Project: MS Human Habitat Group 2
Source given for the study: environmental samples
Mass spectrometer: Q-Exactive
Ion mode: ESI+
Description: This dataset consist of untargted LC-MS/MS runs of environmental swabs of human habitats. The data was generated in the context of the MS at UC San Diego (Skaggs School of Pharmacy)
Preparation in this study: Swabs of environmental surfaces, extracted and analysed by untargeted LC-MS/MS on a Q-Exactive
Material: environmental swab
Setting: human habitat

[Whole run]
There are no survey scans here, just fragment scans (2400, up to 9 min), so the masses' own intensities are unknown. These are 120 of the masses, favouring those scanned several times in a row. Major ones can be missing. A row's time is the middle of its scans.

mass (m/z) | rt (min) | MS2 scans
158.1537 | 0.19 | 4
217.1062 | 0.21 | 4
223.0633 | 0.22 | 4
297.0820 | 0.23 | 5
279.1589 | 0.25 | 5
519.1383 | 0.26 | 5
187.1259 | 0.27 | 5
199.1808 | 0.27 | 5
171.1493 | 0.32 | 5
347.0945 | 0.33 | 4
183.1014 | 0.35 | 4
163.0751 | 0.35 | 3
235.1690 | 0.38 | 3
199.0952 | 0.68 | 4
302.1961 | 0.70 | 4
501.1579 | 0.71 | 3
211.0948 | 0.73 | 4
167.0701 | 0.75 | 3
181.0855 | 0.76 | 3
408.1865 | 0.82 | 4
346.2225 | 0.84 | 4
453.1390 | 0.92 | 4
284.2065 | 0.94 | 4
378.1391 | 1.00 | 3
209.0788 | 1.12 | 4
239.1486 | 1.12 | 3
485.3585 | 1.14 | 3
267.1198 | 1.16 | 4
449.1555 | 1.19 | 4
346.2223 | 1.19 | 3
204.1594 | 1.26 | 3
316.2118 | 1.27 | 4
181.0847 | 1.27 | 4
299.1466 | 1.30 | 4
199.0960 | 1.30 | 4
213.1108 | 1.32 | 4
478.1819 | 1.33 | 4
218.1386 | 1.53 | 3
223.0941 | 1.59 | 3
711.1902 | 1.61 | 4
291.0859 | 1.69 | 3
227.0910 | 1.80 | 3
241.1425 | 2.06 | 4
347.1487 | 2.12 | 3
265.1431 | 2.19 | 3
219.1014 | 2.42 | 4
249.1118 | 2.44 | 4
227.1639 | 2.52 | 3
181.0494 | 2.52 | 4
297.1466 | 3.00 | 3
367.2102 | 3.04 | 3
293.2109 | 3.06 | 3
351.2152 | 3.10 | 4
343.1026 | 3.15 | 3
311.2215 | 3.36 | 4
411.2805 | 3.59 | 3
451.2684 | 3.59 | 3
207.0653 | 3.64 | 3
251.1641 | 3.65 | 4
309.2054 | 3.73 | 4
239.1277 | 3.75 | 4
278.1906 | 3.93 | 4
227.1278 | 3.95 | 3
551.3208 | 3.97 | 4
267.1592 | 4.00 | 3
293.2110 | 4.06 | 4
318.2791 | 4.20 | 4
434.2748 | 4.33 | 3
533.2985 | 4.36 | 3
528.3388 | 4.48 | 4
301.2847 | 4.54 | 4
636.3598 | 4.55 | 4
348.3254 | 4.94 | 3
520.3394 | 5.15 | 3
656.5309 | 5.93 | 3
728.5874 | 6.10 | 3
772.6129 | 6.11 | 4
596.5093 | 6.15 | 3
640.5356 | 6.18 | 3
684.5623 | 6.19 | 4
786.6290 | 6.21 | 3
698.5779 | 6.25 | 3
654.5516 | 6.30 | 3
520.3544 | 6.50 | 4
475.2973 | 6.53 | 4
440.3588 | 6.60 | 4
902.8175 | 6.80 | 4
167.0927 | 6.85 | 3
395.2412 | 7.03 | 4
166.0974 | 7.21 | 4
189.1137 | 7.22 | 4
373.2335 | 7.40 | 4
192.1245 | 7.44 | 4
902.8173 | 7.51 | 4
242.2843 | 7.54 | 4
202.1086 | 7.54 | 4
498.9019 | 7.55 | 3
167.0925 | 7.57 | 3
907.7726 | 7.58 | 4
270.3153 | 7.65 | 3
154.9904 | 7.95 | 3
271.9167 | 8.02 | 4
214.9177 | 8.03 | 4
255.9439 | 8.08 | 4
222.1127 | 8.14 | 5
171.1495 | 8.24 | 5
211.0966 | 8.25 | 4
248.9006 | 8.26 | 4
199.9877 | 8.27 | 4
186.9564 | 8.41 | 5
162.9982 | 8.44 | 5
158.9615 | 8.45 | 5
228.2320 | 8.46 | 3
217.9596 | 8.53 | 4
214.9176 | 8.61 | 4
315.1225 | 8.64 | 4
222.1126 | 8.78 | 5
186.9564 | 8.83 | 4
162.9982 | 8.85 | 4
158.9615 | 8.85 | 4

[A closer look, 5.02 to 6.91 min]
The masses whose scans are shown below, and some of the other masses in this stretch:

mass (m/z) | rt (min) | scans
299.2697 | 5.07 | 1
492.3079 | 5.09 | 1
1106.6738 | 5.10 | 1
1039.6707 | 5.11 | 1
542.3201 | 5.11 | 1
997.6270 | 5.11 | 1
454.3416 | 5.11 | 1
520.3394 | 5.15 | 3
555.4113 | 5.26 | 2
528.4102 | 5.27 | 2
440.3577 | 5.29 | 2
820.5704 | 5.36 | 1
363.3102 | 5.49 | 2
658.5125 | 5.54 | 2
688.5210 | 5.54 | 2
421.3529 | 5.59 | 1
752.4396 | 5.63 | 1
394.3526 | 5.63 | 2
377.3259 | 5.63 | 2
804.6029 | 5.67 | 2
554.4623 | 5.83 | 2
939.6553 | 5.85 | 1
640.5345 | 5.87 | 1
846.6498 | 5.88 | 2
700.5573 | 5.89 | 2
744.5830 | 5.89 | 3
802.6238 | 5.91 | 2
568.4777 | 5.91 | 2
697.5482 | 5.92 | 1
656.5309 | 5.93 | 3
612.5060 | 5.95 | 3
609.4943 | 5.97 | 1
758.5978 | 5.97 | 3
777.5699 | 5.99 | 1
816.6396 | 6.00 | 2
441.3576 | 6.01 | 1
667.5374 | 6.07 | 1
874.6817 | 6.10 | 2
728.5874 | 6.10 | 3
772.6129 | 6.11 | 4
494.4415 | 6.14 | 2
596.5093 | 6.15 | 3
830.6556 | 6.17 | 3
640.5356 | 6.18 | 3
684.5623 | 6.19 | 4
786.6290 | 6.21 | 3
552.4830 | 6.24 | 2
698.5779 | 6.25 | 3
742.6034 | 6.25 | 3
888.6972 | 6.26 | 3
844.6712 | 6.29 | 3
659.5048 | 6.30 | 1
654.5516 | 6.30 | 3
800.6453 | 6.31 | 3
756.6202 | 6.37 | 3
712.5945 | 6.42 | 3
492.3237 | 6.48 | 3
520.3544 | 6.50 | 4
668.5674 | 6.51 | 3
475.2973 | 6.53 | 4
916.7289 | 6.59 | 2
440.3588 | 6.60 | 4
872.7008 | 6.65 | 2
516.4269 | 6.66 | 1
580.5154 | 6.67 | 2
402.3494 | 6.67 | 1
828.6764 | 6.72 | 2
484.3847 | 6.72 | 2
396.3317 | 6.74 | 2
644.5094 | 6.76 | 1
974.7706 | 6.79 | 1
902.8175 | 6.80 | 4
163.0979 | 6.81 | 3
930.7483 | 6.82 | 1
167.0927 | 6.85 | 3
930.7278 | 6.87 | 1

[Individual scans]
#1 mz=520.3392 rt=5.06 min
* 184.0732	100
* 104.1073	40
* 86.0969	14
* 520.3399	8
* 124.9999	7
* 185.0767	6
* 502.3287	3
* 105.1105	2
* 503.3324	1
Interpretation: lysophosphatidylcholine; LPC 18:2; C26H50NO7P; [M+H]+. The chain is known only by its carbons and double bonds.
Assigned peaks: m/z 86.0969 C5H12N+; m/z 104.1073 C5H14NO+; m/z 124.9999 C2H6O4P+; m/z 184.0732 C5H15NO4P+; m/z 520.3399 C26H51NO7P+ (precursor)

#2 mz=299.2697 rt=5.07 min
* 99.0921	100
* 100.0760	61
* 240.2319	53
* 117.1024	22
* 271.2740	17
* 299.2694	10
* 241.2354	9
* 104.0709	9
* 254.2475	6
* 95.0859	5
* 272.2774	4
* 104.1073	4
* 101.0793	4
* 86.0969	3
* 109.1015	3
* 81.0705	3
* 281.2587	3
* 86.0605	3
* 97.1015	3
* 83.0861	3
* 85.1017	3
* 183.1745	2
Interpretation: Likely formula C17H34N2O2 ([M+H]+, ion C17H35N2O2+). (p = 0.93).
Ranked candidates for C17H34N2O2 [M+H]+: CCCCCCCCCCCC(=O)NCCCN(C)C=O (in silico) 8%; CCCCCCCCCCCC(=O)NCCCCNC=O (in silico) 3%; none of these 89%
Assigned peaks: m/z 95.0859 C7H11+; m/z 99.0921 C5H11N2+; m/z 100.0760 C5H10NO+; m/z 104.0709 C4H10NO2+; m/z 104.1073 C5H14NO+; m/z 117.1024 C5H13N2O+; m/z 240.2319 C15H30NO+ loss of C2H5NO; m/z 254.2475 C16H32NO+ loss of CH3NO; m/z 271.2740 C16H35N2O+ loss of CO; m/z 299.2694 C17H35N2O2+ (precursor)

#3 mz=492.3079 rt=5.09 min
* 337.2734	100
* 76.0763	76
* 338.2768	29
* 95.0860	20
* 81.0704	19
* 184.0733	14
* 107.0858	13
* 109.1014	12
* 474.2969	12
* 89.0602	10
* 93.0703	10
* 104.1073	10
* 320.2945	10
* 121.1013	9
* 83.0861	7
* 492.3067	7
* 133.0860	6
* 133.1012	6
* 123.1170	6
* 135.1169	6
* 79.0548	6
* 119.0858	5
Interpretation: Tentative formulas, best first: C24H47NO7P+ 0.88. The first would be C24H46NO7P as [M+H]+. Assuming C24H47NO7P+: peaks explained: 474.2969 C24H45NO6P+, 337.2734 C21H37O3+, 320.2945 C21H38NO+, 184.0733 C5H15NO4P+, 135.1169 C10H15+, 133.1012 C10H13+, 123.1170 C9H15+, 121.1013 C9H13+, 119.0858 C9H11+, 109.1014 C8H13+, 107.0858 C8H11+, 104.1073 C5H14NO+, 95.0860 C7H11+, 93.0703 C7H9+, 83.0861 C6H11+, 81.0704 C6H9+, 79.0548 C6H7+, 76.0763 C3H10NO+.

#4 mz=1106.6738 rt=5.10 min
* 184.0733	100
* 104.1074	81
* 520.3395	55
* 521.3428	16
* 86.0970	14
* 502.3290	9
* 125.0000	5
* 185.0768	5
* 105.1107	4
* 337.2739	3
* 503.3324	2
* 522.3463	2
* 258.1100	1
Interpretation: Fragments with one fitting formula: 104.1074 C5H14NO+, 86.0970 C5H12N+. Often a marker: 104.1074 (choline); isomers are possible.

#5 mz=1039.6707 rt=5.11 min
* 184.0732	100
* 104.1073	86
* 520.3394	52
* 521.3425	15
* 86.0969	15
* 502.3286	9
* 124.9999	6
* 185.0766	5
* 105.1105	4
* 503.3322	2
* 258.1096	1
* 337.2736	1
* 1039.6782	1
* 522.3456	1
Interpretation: Appears at about the same time as scan 1, and the two masses fit one molecule, C26H50NO7P, as [M+H]+ there and [2M+H]+ here. That would make the ion C52H101N2O14P2+.
Assigned peaks: m/z 86.0969 C5H12N+; m/z 104.1073 C5H14NO+; m/z 124.9999 C2H6O4P+; m/z 184.0732 C5H15NO4P+; m/z 502.3286 C26H49NO6P+; m/z 1039.6782 C52H101N2O14P2+ (precursor)

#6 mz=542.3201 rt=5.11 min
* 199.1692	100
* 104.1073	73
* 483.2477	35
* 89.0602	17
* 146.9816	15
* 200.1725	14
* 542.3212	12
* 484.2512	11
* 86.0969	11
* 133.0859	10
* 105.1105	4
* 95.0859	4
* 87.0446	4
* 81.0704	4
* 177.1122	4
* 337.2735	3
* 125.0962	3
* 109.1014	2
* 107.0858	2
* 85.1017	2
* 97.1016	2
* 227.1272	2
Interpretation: Comes out with scan 1, and together they fit one molecule, C26H50NO7P, as [M+H]+ there and [M+Na]+ here. The ion is then C26H50NNaO7P+.
Assigned peaks: m/z 86.0969 C5H12N+; m/z 95.0859 C7H11+; m/z 104.1073 C5H14NO+; m/z 146.9816 C2H5NaO4P+; m/z 199.1692 C12H23O2+; m/z 483.2477 C23H41NaO7P+ loss of C3H9N; m/z 542.3212 C26H50NNaO7P+ (precursor)

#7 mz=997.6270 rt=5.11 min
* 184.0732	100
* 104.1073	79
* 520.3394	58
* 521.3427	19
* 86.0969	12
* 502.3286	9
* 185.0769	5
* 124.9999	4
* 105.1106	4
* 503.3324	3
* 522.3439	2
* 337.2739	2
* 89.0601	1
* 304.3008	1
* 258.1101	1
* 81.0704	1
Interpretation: Fragments with one fitting formula: 104.1073 C5H14NO+, 86.0969 C5H12N+. Often a marker: 104.1073 (choline); isomers are possible.

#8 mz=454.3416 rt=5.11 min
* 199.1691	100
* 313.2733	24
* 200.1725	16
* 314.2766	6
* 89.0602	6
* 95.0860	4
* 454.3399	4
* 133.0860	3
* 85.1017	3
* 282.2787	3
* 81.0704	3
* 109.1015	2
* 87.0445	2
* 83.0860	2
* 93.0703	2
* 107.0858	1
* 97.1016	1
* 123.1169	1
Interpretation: Fragments with one fitting formula: 89.0602 C4H9O2+. Tentative formulas, best first: C28H44N3O2+ 0.16.

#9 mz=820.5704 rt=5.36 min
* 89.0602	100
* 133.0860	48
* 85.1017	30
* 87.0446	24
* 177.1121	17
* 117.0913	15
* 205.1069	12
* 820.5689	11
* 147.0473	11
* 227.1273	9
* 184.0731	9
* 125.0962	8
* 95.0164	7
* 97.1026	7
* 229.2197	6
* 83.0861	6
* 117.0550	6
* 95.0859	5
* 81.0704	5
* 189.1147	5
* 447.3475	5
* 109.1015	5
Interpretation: Fragments with one fitting formula: 133.0860 C6H13O3+, 125.0962 C8H13O+, 117.0913 C6H13O2+, 117.0550 C5H9O3+, 95.0859 C7H11+, 89.0602 C4H9O2+, 87.0446 C4H7O2+, 85.1017 C6H13+, 83.0861 C6H11+, 81.0704 C6H9+. Often a marker: 133.0860 (polyethylene glycol unit), 89.0602 (polyethylene glycol unit); isomers are possible.

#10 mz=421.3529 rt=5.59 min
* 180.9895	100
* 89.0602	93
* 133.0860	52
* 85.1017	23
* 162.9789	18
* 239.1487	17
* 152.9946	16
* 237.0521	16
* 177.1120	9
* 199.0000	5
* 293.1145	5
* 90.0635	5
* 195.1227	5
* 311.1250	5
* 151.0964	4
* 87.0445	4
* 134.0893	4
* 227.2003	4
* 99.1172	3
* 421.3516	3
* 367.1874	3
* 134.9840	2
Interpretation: Likely formula C23H48O6 ([M+H]+, ion C23H49O6+). (p = 0.99).
Assigned peaks: m/z 85.1017 C6H13+; m/z 87.0445 C4H7O2+; m/z 151.0964 C6H15O4+; m/z 195.1227 C8H19O5+; m/z 239.1487 C10H23O6+; m/z 421.3516 C23H49O6+ (precursor)

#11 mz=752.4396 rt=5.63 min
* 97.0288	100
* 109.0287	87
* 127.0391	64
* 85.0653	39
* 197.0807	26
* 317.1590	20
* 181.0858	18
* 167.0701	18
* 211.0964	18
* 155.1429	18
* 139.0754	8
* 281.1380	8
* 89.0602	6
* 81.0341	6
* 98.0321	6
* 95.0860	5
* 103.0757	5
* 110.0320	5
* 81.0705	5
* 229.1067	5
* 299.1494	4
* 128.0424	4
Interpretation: Fragments with one fitting formula: 127.0391 C6H7O3+, 109.0287 C6H5O2+, 103.0757 C5H11O2+, 97.0288 C5H5O2+, 95.0860 C7H11+, 89.0602 C4H9O2+, 85.0653 C5H9O+, 81.0341 C5H5O+.

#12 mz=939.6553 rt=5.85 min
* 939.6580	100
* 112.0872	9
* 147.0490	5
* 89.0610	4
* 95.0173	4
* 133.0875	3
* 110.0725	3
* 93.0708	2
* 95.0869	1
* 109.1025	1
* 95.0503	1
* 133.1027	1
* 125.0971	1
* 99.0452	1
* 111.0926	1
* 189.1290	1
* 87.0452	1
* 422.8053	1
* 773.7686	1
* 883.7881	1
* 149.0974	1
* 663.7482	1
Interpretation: Ion formula probably C47H96NaO16+. Another ion of the same compound would help confirm this.

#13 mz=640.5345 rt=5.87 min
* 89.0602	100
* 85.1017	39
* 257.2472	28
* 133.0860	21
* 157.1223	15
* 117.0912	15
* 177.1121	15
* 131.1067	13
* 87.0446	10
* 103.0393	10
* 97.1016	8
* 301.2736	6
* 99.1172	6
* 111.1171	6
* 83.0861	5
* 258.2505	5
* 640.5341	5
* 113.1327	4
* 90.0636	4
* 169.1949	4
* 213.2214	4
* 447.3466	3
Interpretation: Likely formula C34H70O9 ([M+NH4]+, ion C34H74NO9+). (p = 0.92). Class: Organooxygen compounds.
Ranked candidates for C34H70O9 [M+NH4]+: CCCCCCCCCCCCOCC(C)OCC(C)OCC(C)OCC(C)OCC(C)OCC(C)OCCOCCO 10%; none of these 90%
Assigned peaks: m/z 83.0861 C6H11+; m/z 85.1017 C6H13+; m/z 87.0446 C4H7O2+; m/z 97.1016 C7H13+; m/z 99.1172 C7H15+; m/z 103.0393 C4H7O3+; m/z 111.1171 C8H15+; m/z 117.0912 C6H13O2+; m/z 131.1067 C7H15O2+; m/z 157.1223 C9H17O2+; m/z 257.2472 C16H33O2+; m/z 301.2736 C18H37O3+; m/z 640.5341 C34H74NO9+ (precursor)

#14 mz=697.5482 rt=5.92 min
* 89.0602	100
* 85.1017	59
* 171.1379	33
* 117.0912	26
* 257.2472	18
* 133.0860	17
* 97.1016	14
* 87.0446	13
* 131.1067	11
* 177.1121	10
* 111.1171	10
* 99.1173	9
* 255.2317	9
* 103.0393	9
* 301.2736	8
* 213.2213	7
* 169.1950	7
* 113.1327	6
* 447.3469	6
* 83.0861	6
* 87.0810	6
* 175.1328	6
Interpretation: Tentatively CCCCCCCCCCCCCCCCCOCCOCCOCCOCCOCCOCCOCCOCCOCCOCCO or a related isomer (C37H76O11, [M+H]+). (p = 0.51). Class: Organooxygen compounds.
Assigned peaks: m/z 83.0861 C6H11+; m/z 85.1017 C6H13+; m/z 87.0446 C4H7O2+; m/z 87.0810 C5H11O+; m/z 97.1016 C7H13+; m/z 99.1173 C7H15+; m/z 103.0393 C4H7O3+; m/z 111.1171 C8H15+; m/z 113.1327 C8H17+; m/z 117.0912 C6H13O2+; m/z 131.1067 C7H15O2+; m/z 169.1950 C12H25+; m/z 171.1379 C10H19O2+; m/z 175.1328 C9H19O3+; m/z 213.2213 C14H29O+; m/z 255.2317 C16H31O2+; m/z 257.2472 C16H33O2+; m/z 301.2736 C18H37O3+

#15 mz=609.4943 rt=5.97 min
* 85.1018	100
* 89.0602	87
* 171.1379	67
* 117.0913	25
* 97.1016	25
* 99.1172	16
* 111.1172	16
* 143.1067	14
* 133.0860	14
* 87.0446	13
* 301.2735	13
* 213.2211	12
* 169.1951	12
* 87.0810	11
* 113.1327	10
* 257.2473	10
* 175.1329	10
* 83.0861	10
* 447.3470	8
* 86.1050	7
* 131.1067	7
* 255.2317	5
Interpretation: Ion formula probably C33H69O9+. Another ion of the same compound would help confirm this. (p = 0.61).
Assigned peaks: m/z 83.0861 C6H11+; m/z 85.1018 C6H13+; m/z 87.0446 C4H7O2+; m/z 87.0810 C5H11O+; m/z 97.1016 C7H13+; m/z 99.1172 C7H15+; m/z 111.1172 C8H15+; m/z 113.1327 C8H17+; m/z 117.0913 C6H13O2+; m/z 131.1067 C7H15O2+; m/z 143.1067 C8H15O2+; m/z 169.1951 C12H25+; m/z 171.1379 C10H19O2+; m/z 175.1329 C9H19O3+; m/z 213.2211 C14H29O+; m/z 255.2317 C16H31O2+; m/z 257.2473 C16H33O2+; m/z 301.2735 C18H37O3+

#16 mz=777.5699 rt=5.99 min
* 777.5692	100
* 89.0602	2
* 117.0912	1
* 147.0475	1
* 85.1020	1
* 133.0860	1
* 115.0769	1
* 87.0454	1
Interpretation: Tentatively CCCCCCCCCCCCCCCCCCOCCOCCOCCOCCOCCOCCOCCOCCOCCOCCOCCO or a related isomer (C40H82O12, [M+Na]+). Another ion of the same compound would help confirm this. (p = 0.52).
Assigned peaks: m/z 85.1020 C6H13+; m/z 89.0602 C4H9O2+; m/z 117.0912 C6H13O2+; m/z 133.0860 C6H13O3+; m/z 777.5692 C40H82NaO12+ (precursor)

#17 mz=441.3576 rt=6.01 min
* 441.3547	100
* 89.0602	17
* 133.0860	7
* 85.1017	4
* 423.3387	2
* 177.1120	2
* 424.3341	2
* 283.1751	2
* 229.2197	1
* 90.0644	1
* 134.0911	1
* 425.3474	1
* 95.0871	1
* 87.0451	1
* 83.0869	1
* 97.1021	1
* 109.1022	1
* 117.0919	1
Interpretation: Fragments with one fitting formula: 133.0860 C6H13O3+, 89.0602 C4H9O2+, 85.1017 C6H13+. Often a marker: 133.0860 (polyethylene glycol unit), 89.0602 (polyethylene glycol unit); isomers are possible.

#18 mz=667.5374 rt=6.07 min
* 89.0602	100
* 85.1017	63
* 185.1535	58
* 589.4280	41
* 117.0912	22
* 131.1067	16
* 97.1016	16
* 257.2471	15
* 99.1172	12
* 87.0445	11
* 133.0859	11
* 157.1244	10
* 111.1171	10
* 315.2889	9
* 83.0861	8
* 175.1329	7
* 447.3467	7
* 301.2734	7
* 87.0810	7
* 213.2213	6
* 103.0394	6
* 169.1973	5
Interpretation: Likely formula C36H74O10 ([M+H]+, ion C36H75O10+). (p = 0.93).
Ranked candidates for C36H74O10 [M+H]+: CCCCCCCCCCCCOCC(C)OCC(C)OCC(C)OCC(C)OCC(C)OCC(C)OCCOCCOCCO 7%; CCCCCCCCCCCCOCCOCCOCCOCCOCCOCCOCCOCCOCCOCCCCCC 4%; CCCCCCCCCCCCOCCOCCOCCOC(C)COC(C)COC(C)COC(C)COC(C)COC(C)CO 4%; none of these 85%
Assigned peaks: m/z 83.0861 C6H11+; m/z 85.1017 C6H13+; m/z 87.0445 C4H7O2+; m/z 87.0810 C5H11O+; m/z 97.1016 C7H13+; m/z 99.1172 C7H15+; m/z 103.0394 C4H7O3+; m/z 111.1171 C8H15+; m/z 117.0912 C6H13O2+; m/z 131.1067 C7H15O2+; m/z 175.1329 C9H19O3+; m/z 185.1535 C11H21O2+; m/z 213.2213 C14H29O+; m/z 257.2471 C16H33O2+; m/z 301.2734 C18H37O3+; m/z 315.2889 C19H39O3+

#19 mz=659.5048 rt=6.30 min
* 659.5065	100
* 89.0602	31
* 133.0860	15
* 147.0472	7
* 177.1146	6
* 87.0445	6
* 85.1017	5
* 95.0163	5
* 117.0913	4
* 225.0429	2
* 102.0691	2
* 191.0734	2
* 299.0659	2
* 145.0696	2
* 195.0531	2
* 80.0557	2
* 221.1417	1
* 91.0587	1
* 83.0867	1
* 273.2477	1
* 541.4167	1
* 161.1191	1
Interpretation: Tentatively CCCCCCCCCCCCCCCOCC(C)OCC(C)OCC(C)OCC(C)OCCOCCOCCOCCO or a related isomer (C35H72O9, [M+Na]+). Another ion of the same compound would help confirm this. (p = 0.51).
Assigned peaks: m/z 85.1017 C6H13+; m/z 87.0445 C4H7O2+; m/z 117.0913 C6H13O2+; m/z 659.5065 C35H72NaO9+ (precursor)

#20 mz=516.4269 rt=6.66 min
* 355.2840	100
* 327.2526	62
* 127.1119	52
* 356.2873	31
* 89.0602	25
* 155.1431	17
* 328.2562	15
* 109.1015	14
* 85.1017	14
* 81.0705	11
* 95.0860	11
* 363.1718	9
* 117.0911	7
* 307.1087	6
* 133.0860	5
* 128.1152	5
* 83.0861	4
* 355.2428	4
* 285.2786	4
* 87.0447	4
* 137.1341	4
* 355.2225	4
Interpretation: Likely formula C29H54O6 ([M+NH4]+, ion C29H58NO6+). This scan alone may not settle the call. (p = 0.86).
Assigned peaks: m/z 81.0705 C6H9+; m/z 83.0861 C6H11+; m/z 85.1017 C6H13+; m/z 95.0860 C7H11+; m/z 109.1015 C8H13+; m/z 117.0911 C6H13O2+; m/z 127.1119 C8H15O+; m/z 155.1431 C10H19O+; m/z 285.2786 C18H37O2+; m/z 327.2526 C19H35O4+; m/z 355.2840 C21H39O4+

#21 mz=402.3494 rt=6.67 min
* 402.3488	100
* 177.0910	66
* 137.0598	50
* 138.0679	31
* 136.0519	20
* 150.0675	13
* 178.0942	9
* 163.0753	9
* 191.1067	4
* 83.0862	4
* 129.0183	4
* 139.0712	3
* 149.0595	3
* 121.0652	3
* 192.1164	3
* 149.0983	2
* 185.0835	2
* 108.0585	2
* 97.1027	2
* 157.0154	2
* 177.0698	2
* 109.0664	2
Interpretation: Fragments with one fitting formula: 83.0862 C6H11+. Tentative formulas, best first: C23H49NO2P+ 0.09.

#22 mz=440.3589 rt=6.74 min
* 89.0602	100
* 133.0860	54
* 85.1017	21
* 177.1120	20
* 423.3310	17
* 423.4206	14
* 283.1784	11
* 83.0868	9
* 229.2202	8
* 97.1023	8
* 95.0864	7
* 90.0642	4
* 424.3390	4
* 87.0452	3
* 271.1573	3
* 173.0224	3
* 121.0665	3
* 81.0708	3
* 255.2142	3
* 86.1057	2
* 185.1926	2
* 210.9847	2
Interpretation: Tentatively CCCCCCCCCCOCCOCCOCCOCCOCCOCCO or a related isomer (C22H46O7, [M+NH4]+). (p = 0.51). Class: Organooxygen compounds.
Ranked candidates for C22H46O7 [M+NH4]+: CCCCCCCCCCOCCOCCOCCOCCOCCOCCO 32%; CC(C)CCCCCCCOCCOCCOCCOCCOCCOCCO 6%; none of these 62%
Assigned peaks: m/z 85.1017 C6H13+; m/z 89.0602 C4H9O2+; m/z 95.0864 C7H11+; m/z 97.1023 C7H13+; m/z 133.0860 C6H13O3+; m/z 177.1120 C8H17O4+; m/z 423.3310 C22H47O7+ loss of NH3

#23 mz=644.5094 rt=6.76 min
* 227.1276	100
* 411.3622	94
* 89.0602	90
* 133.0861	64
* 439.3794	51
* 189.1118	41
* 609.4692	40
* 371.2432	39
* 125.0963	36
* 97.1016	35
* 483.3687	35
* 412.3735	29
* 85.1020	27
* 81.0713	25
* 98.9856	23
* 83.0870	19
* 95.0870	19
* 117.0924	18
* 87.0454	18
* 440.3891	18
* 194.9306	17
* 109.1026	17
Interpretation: Fragments with one fitting formula: 133.0861 C6H13O3+, 125.0963 C8H13O+, 97.1016 C7H13+, 89.0602 C4H9O2+. Often a marker: 133.0861 (polyethylene glycol unit), 89.0602 (polyethylene glycol unit); isomers are possible.

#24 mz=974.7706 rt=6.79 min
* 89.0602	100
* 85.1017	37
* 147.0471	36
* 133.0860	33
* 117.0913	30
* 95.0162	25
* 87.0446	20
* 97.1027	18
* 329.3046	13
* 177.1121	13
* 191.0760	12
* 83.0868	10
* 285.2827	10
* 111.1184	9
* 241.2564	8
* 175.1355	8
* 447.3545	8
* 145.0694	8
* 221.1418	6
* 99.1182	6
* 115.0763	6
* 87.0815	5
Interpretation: Fragments with one fitting formula: 133.0860 C6H13O3+, 117.0913 C6H13O2+, 89.0602 C4H9O2+, 87.0446 C4H7O2+, 85.1017 C6H13+. Often a marker: 133.0860 (polyethylene glycol unit), 89.0602 (polyethylene glycol unit); isomers are possible.

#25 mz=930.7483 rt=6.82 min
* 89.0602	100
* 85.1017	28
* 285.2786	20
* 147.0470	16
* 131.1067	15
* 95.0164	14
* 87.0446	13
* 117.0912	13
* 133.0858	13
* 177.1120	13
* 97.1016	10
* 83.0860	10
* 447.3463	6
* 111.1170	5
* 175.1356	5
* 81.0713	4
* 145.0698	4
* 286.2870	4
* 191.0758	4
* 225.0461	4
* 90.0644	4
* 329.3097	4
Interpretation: Ion formula probably C49H104NO14+. (p = 0.81).
Assigned peaks: m/z 83.0860 C6H11+; m/z 85.1017 C6H13+; m/z 87.0446 C4H7O2+; m/z 97.1016 C7H13+; m/z 111.1170 C8H15+; m/z 117.0912 C6H13O2+; m/z 131.1067 C7H15O2+; m/z 285.2786 C18H37O2+; m/z 447.3463 C28H47O4+

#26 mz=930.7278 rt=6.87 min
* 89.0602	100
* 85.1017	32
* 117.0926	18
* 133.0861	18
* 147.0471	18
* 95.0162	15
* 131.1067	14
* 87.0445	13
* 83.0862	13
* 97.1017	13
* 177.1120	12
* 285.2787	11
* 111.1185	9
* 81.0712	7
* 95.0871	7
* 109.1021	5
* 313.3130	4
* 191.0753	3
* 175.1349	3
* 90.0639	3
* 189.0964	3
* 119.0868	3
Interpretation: Fragments with one fitting formula: 133.0861 C6H13O3+, 131.1067 C7H15O2+, 97.1017 C7H13+, 89.0602 C4H9O2+, 87.0445 C4H7O2+, 85.1017 C6H13+, 83.0862 C6H11+. Often a marker: 133.0861 (polyethylene glycol unit), 89.0602 (polyethylene glycol unit); isomers are possible.

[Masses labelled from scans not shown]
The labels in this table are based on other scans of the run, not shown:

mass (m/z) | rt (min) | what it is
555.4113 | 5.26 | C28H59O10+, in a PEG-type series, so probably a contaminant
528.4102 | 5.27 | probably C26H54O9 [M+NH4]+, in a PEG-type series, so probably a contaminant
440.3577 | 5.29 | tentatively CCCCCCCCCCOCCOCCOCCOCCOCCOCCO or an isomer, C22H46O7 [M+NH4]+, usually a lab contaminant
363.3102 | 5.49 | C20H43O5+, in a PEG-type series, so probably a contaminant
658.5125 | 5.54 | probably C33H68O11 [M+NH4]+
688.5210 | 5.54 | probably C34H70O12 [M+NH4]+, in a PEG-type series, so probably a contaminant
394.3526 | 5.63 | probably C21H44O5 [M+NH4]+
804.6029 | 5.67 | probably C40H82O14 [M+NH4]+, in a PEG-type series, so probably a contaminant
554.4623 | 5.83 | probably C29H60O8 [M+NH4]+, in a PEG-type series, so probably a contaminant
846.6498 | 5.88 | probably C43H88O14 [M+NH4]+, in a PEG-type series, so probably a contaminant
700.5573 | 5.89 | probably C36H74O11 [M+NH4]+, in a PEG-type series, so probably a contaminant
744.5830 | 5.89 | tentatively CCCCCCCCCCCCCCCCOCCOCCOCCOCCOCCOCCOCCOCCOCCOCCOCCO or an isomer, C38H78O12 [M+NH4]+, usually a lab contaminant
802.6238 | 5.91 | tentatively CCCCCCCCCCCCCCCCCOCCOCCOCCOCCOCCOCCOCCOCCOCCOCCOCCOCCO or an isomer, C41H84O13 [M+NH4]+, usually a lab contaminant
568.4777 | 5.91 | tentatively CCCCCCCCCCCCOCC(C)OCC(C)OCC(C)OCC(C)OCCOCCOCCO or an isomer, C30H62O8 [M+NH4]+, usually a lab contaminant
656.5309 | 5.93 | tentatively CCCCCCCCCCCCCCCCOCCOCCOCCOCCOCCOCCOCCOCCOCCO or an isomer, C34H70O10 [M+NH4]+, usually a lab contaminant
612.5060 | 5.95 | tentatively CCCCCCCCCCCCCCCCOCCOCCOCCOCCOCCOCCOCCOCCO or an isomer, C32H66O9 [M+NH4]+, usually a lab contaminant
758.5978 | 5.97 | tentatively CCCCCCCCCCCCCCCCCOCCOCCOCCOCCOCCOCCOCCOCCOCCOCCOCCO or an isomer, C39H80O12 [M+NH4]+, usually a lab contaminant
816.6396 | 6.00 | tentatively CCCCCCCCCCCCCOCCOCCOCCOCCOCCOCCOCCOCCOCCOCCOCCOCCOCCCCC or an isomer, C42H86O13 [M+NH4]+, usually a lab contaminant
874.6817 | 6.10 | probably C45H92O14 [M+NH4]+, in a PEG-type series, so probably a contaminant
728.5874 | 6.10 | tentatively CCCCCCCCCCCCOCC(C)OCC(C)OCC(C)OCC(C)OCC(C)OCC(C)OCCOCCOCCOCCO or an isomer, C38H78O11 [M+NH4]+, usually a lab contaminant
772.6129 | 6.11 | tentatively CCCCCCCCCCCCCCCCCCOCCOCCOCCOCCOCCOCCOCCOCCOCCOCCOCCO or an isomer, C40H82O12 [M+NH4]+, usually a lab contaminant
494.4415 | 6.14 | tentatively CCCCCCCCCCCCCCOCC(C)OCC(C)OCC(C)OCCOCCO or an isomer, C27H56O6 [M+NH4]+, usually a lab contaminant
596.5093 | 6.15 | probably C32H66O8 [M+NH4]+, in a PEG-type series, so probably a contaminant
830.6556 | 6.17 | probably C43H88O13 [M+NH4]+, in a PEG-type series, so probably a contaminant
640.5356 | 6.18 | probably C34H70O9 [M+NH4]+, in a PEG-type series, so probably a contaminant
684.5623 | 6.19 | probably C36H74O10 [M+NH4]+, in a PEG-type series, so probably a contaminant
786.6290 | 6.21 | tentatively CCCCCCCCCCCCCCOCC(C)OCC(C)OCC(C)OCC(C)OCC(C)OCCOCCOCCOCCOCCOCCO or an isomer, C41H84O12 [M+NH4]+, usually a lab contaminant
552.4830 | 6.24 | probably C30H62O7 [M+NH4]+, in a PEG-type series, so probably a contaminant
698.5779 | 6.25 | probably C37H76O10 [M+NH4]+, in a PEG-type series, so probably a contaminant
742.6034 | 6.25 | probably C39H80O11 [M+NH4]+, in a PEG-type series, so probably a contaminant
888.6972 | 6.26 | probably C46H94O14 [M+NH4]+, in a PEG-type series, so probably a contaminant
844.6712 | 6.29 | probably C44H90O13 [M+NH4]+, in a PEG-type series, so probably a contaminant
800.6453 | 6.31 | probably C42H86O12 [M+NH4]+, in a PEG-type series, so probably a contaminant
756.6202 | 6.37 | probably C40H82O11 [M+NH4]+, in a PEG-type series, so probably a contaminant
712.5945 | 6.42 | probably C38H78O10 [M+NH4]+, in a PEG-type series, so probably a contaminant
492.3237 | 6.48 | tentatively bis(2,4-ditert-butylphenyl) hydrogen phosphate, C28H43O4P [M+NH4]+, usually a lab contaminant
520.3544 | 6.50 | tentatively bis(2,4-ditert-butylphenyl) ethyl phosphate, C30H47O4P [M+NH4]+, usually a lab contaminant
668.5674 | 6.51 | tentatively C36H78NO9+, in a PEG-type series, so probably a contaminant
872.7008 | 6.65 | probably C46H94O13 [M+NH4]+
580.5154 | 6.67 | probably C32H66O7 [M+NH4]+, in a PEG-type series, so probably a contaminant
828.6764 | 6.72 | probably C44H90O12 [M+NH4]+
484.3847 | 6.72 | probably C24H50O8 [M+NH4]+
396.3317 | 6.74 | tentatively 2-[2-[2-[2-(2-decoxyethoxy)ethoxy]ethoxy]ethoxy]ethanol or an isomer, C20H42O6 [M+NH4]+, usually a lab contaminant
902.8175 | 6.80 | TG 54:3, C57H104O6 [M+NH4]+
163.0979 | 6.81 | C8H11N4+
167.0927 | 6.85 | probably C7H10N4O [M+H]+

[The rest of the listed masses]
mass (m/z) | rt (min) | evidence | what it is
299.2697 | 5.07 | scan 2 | probably C17H34N2O2 [M+H]+
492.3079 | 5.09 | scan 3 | unassigned
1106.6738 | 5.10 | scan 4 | unassigned
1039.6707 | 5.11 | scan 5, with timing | probably [2M+H]+ of the molecule that gives 520.3394 (LPC 18:2)
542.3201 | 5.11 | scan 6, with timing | probably [M+Na]+ of the molecule that gives 520.3394 (LPC 18:2)
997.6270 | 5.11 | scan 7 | unassigned
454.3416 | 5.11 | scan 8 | unassigned
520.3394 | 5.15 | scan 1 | LPC 18:2, C26H50NO7P [M+H]+
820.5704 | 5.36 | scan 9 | unassigned
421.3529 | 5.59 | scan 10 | probably C23H48O6 [M+H]+, in a PEG-type series, so probably a contaminant
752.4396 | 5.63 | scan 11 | unassigned
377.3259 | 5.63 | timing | probably [M+H]+ of the molecule that gives 394.3526 (C21H44O5)
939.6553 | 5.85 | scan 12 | tentatively C47H96NaO16+
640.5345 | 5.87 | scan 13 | probably C34H70O9 [M+NH4]+, in a PEG-type series, so probably a contaminant
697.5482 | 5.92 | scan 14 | tentatively CCCCCCCCCCCCCCCCCOCCOCCOCCOCCOCCOCCOCCOCCOCCOCCO or an isomer, C37H76O11 [M+H]+, usually a lab contaminant
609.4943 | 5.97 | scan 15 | tentatively C33H69O9+
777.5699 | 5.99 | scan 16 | tentatively CCCCCCCCCCCCCCCCCCOCCOCCOCCOCCOCCOCCOCCOCCOCCOCCOCCO or an isomer, C40H82O12 [M+Na]+, usually a lab contaminant
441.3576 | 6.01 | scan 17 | unassigned
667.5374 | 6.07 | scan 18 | probably C36H74O10 [M+H]+
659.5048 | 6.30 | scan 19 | tentatively CCCCCCCCCCCCCCCOCC(C)OCC(C)OCC(C)OCC(C)OCCOCCOCCOCCO or an isomer, C35H72O9 [M+Na]+, usually a lab contaminant
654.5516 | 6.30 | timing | probably [M+NH4]+ of the molecule that gives 659.5048 (C35H72O9), usually a lab contaminant
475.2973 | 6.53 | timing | probably [M+H]+ of the molecule that gives 492.3237 (C28H43O4P), usually a lab contaminant
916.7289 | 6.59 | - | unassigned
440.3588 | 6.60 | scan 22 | tentatively CCCCCCCCCCOCCOCCOCCOCCOCCOCCO or an isomer, C22H46O7 [M+NH4]+, usually a lab contaminant
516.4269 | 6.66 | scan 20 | probably C29H54O6 [M+NH4]+
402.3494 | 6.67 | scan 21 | unassigned
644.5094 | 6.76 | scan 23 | unassigned
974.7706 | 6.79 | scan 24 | unassigned
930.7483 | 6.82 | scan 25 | tentatively C49H104NO14+
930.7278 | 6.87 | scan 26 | unassigned

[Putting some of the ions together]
- At 5.15 min, 3 masses probably come from one molecule, LPC 18:2 (C26H50NO7P): 520.3394 [M+H]+, 542.3201 [M+Na]+ and 1039.6707 [2M+H]+.
- At 5.63 min, 2 masses probably come from one molecule, C21H44O5: 394.3526 [M+NH4]+ and 377.3259 [M+H]+.
- At 6.30 min, 2 masses probably come from one molecule, tentatively CCCCCCCCCCCCCCCOCC(C)OCC(C)OCC(C)OCC(C)OCCOCCOCCOCCO or an isomer (C35H72O9), usually a lab contaminant: 659.5048 [M+Na]+ and 654.5516 [M+NH4]+.
- At 6.48 min, 2 masses probably come from one molecule, tentatively bis(2,4-ditert-butylphenyl) hydrogen phosphate (C28H43O4P), usually a lab contaminant: 492.3237 [M+NH4]+ and 475.2973 [M+H]+.